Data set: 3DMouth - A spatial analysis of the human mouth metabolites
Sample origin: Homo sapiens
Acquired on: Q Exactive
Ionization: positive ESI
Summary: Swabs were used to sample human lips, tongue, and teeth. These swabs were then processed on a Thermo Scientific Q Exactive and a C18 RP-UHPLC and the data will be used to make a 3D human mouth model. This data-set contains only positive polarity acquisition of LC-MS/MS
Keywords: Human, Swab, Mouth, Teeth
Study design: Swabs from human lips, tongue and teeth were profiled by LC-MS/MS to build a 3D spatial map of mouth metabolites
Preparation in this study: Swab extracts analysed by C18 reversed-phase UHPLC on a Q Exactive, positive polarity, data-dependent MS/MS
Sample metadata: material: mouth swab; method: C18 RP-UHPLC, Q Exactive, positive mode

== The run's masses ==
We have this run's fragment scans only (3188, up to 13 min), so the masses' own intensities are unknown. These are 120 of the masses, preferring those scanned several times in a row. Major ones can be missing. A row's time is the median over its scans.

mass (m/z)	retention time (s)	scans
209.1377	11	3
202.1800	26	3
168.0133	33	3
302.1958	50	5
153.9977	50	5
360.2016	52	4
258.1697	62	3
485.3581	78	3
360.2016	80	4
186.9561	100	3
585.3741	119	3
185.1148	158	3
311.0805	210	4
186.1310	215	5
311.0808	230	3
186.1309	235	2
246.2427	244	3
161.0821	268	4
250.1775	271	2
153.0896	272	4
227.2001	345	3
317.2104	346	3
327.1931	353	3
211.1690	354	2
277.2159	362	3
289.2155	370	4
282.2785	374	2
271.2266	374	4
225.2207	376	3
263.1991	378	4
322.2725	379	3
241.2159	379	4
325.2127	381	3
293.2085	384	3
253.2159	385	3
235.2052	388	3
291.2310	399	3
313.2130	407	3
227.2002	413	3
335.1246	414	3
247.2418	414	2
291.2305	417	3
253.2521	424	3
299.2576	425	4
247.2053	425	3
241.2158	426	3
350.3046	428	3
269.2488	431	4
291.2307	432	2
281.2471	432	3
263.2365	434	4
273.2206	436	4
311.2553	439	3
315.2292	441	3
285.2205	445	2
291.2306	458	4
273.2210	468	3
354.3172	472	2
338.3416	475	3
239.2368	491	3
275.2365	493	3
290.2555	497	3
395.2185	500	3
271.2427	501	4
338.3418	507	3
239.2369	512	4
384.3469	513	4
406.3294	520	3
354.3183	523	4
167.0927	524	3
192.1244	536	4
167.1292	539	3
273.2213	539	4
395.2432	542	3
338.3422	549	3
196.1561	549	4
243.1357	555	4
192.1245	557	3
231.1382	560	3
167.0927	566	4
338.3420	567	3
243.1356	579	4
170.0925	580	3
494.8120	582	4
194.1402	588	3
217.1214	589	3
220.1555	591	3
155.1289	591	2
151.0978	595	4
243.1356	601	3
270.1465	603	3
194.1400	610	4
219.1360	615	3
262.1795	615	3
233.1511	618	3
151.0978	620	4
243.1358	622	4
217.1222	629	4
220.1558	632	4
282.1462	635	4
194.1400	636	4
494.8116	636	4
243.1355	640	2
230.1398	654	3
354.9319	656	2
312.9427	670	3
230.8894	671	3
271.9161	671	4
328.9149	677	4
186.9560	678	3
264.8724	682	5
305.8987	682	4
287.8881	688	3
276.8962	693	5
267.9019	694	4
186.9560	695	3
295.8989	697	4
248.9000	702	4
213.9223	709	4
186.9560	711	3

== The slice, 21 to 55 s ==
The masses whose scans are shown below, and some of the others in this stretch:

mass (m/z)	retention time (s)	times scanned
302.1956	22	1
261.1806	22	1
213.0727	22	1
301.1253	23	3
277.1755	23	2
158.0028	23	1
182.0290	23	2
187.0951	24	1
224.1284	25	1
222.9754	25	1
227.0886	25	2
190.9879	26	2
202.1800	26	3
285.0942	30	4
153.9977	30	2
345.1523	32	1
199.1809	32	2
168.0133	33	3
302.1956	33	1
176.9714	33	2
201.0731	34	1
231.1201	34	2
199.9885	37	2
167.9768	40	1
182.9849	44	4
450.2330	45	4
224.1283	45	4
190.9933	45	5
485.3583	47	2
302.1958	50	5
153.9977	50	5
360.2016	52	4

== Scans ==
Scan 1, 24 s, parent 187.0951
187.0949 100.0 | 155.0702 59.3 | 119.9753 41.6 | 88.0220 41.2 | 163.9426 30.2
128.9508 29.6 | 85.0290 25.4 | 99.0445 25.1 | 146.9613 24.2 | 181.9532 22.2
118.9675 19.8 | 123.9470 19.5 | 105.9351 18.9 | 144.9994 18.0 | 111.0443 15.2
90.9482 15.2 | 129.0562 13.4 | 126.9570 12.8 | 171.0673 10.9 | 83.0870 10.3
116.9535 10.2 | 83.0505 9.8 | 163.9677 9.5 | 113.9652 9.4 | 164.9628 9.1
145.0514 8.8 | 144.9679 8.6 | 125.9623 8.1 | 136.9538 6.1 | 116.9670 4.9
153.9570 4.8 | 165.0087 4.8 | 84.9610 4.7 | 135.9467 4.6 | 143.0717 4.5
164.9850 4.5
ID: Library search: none. No confident formula. Precursor loses CH4O to 155.0702. Low-mass fragments fit 143.0717 C7H11O3+, 85.0290 C4H5O2+.

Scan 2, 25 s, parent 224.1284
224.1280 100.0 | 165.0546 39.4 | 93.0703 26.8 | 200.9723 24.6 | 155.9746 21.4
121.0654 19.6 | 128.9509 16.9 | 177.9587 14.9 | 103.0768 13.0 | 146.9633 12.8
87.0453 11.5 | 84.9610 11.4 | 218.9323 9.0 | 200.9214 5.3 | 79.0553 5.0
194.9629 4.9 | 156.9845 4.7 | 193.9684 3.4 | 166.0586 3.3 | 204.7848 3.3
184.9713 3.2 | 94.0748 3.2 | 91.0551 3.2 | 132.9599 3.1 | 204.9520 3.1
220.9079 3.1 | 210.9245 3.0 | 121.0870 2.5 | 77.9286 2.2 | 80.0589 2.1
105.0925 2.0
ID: Composition C12H18NO3+; not identified further. A better scan would help confirm this.

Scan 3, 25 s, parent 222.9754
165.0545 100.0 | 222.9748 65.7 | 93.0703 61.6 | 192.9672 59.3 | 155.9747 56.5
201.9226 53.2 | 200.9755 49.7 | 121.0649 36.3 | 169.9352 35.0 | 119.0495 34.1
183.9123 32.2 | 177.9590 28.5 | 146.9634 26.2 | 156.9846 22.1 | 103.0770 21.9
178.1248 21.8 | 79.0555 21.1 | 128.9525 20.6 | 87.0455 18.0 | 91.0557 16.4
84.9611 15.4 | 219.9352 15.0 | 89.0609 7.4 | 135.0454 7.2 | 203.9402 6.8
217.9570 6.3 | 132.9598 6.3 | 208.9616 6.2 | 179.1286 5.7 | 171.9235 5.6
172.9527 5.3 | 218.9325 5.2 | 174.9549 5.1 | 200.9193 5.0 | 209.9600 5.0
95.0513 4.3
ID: Likely inorganic or metal-containing ion.

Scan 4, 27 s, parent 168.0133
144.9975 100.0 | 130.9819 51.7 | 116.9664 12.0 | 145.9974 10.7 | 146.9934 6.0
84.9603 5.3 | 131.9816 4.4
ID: Likely inorganic or metal-containing ion. A better scan would help confirm this.

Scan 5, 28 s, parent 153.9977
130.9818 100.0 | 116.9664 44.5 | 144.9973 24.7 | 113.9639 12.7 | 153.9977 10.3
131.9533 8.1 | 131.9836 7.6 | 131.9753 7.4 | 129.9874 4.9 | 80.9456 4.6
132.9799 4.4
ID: Likely inorganic or metal-containing ion.

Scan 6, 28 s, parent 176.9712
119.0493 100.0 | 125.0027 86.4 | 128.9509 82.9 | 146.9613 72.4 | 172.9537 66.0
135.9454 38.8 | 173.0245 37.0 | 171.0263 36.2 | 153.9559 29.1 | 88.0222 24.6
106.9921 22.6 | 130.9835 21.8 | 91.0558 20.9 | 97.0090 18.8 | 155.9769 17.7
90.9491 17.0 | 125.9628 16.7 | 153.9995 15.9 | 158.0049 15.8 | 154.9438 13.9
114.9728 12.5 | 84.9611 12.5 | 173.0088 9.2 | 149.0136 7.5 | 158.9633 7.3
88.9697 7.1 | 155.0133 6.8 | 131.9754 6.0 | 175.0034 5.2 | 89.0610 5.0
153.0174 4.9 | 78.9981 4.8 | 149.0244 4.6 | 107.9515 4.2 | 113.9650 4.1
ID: Probably not a sample metabolite as such: iron adduct ion, FeC3H7NO4+. A better scan would help confirm this.

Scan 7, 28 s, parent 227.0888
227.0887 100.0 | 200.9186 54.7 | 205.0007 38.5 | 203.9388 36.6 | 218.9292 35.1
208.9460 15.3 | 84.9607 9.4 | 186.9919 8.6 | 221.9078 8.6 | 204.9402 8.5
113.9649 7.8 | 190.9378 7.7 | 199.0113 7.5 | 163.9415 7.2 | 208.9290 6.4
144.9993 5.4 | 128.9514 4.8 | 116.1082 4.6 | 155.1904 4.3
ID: Likely inorganic or metal-containing ion. A better scan would help confirm this.

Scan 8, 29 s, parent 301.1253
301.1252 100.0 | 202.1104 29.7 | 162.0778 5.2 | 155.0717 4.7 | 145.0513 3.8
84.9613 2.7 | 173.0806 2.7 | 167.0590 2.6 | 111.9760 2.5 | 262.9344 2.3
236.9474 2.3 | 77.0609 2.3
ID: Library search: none. No confident formula. Low-mass fragments fit 77.0609 C3H9O2+.

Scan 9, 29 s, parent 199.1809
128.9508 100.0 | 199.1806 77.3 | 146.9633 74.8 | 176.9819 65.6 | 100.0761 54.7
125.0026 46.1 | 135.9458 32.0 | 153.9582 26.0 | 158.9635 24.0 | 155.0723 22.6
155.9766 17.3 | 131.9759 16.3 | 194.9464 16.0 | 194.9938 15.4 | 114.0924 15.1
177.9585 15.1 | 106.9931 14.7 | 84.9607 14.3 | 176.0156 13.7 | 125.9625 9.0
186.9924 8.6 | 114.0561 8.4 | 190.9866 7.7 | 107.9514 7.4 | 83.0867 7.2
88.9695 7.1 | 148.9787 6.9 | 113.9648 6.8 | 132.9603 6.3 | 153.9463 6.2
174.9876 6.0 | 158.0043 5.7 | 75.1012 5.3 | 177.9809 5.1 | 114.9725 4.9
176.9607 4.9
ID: Best ion formula, uncertain: C11H23N2O+. This spectrum alone may not be enough to confirm it. Some main peaks are unassigned, so the spectrum may be mixed.

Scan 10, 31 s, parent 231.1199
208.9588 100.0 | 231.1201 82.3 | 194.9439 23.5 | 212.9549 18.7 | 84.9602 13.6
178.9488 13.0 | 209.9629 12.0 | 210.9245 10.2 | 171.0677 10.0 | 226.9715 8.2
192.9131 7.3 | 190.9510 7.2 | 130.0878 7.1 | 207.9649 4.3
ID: Best ion formula, uncertain: C9H20NaO5+. Another ion of the same compound would help confirm this. Some main peaks are unassigned, so the spectrum may be mixed.

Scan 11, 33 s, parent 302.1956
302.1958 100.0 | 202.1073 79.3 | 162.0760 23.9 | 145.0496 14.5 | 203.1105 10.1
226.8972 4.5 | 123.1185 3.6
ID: Likely CC1(C)CC(O)CC(C)(C)N1CCOC(=O)CCC(=O)O (C15H27NO5, [M+H]+).
Peaks:
m/z 145.0496 C6H9O4+
m/z 162.0760 C6H12NO4+
m/z 202.1073 C9H16NO4+
m/z 302.1958 C15H28NO5+ (precursor)
Possible structures for C15H27NO5 [M+H]+ (probability):
CC1(C)CC(O)CC(C)(C)N1CCOC(=O)CCC(=O)O, p=0.72
other, p=0.28

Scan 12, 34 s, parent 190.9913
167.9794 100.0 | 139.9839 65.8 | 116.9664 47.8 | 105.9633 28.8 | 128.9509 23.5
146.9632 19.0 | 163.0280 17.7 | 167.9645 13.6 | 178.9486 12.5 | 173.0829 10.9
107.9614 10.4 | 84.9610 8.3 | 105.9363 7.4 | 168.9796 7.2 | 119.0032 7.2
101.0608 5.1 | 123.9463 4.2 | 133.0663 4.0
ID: Likely inorganic or metal-containing ion.

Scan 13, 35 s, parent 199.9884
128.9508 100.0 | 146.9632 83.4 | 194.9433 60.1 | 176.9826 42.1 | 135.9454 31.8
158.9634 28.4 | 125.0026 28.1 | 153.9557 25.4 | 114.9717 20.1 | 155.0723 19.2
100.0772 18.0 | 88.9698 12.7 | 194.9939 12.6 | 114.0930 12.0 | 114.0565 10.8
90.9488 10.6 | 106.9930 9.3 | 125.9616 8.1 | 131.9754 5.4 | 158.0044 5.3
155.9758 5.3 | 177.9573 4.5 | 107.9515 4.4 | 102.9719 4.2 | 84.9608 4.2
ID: Likely inorganic or metal-containing ion. A better scan would help confirm this.

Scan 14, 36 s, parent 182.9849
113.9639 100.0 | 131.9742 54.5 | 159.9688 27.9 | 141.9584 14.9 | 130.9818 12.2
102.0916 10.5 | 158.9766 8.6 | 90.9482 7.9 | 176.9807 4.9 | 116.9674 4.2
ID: Likely inorganic or metal-containing ion.

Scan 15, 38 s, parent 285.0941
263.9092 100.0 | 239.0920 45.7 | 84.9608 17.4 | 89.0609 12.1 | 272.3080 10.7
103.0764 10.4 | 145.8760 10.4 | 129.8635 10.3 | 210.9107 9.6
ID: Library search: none. No confident formula. Low-mass fragments fit 103.0764 C5H11O2+, 89.0609 C4H9O2+.

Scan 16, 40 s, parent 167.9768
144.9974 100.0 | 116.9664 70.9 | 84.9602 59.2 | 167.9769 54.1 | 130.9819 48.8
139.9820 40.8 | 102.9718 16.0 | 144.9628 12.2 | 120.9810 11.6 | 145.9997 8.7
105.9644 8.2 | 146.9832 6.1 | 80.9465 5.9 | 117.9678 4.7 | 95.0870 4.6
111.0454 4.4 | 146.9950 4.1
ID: Likely inorganic or metal-containing ion.

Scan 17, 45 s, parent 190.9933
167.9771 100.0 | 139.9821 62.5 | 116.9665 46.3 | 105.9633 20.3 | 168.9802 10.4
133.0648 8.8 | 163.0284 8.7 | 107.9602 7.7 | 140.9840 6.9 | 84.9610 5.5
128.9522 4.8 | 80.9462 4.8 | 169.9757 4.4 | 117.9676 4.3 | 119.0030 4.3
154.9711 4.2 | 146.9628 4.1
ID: Likely inorganic or metal-containing ion.

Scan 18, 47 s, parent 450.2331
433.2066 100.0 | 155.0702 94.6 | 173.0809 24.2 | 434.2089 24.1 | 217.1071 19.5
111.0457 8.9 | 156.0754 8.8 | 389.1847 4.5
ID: Likely 1,4,7,14,17,20-hexaoxacyclohexacosane-8,13,21,26-tetrone, O=C1CCCCC(=O)OCCOCCOC(=O)CCCCC(=O)OCCOCCO1 (C20H32O10, [M+NH4]+).
Peaks:
m/z 155.0702 C8H11O3+
m/z 173.0809 C8H13O4+
m/z 217.1071 C10H17O5+
m/z 389.1847 C18H29O9+ loss of C2H7NO
m/z 433.2066 C20H33O10+ loss of NH3
Possible structures for C20H32O10 [M+NH4]+ (probability):
1,4,7,14,17,20-hexaoxacyclohexacosane-8,13,21,26-tetrone, O=C1CCCCC(=O)OCCOCCOC(=O)CCCCC(=O)OCCOCCO1, p=0.73
other, p=0.27

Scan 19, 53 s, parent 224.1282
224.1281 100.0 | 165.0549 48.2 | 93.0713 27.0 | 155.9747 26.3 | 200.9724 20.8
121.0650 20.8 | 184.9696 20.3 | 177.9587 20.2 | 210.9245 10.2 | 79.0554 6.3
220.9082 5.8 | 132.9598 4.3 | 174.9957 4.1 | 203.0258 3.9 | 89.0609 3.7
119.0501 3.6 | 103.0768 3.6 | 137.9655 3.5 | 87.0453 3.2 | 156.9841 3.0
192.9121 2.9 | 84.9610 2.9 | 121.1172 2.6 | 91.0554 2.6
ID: Best ion formula, uncertain: C12H18NO3+.

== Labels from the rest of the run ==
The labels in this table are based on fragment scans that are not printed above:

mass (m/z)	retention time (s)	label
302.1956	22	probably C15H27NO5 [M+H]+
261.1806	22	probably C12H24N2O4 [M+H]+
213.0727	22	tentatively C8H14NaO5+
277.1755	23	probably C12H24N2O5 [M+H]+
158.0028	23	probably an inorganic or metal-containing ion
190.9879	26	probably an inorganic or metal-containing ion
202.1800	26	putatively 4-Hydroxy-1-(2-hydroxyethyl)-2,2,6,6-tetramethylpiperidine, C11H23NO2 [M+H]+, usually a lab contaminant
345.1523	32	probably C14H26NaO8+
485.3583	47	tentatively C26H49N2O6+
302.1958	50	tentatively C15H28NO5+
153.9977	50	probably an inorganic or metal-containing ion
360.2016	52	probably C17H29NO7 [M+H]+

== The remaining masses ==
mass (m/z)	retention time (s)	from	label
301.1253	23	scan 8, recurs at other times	no label (perhaps background, or a peak's tail)
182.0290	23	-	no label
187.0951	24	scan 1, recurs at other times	no label (perhaps background, or a peak's tail)
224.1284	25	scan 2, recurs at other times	probably C12H18NO3+ (perhaps background, or a peak's tail)
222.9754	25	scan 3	probably an inorganic or metal-containing ion
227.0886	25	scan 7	probably an inorganic or metal-containing ion
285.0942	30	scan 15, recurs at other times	no label (perhaps background, or a peak's tail)
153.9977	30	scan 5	probably an inorganic or metal-containing ion
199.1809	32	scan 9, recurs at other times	tentatively C11H23N2O+ (the spectrum may be mixed) (perhaps background, or a peak's tail)
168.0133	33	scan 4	probably an inorganic or metal-containing ion
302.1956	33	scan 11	likely CC1(C)CC(O)CC(C)(C)N1CCOC(=O)CCC(=O)O, C15H27NO5 [M+H]+, usually a lab contaminant
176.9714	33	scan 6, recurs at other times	probably an iron adduct ion (perhaps background, or a peak's tail)
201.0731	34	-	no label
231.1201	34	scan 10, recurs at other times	tentatively C9H20NaO5+ (the spectrum may be mixed) (perhaps background, or a peak's tail)
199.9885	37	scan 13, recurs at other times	probably an inorganic or metal-containing ion (perhaps background, or a peak's tail)
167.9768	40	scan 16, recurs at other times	probably an inorganic or metal-containing ion (perhaps background, or a peak's tail)
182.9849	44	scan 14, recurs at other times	probably an inorganic or metal-containing ion (perhaps background, or a peak's tail)
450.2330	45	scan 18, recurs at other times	likely 1,4,7,14,17,20-hexaoxacyclohexacosane-8,13,21,26-tetrone, C20H32O10 [M+NH4]+, usually a lab contaminant (perhaps background, or a peak's tail)
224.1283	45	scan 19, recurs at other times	tentatively C12H18NO3+ (perhaps background, or a peak's tail)
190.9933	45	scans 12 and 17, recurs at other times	probably an inorganic or metal-containing ion (perhaps background, or a peak's tail)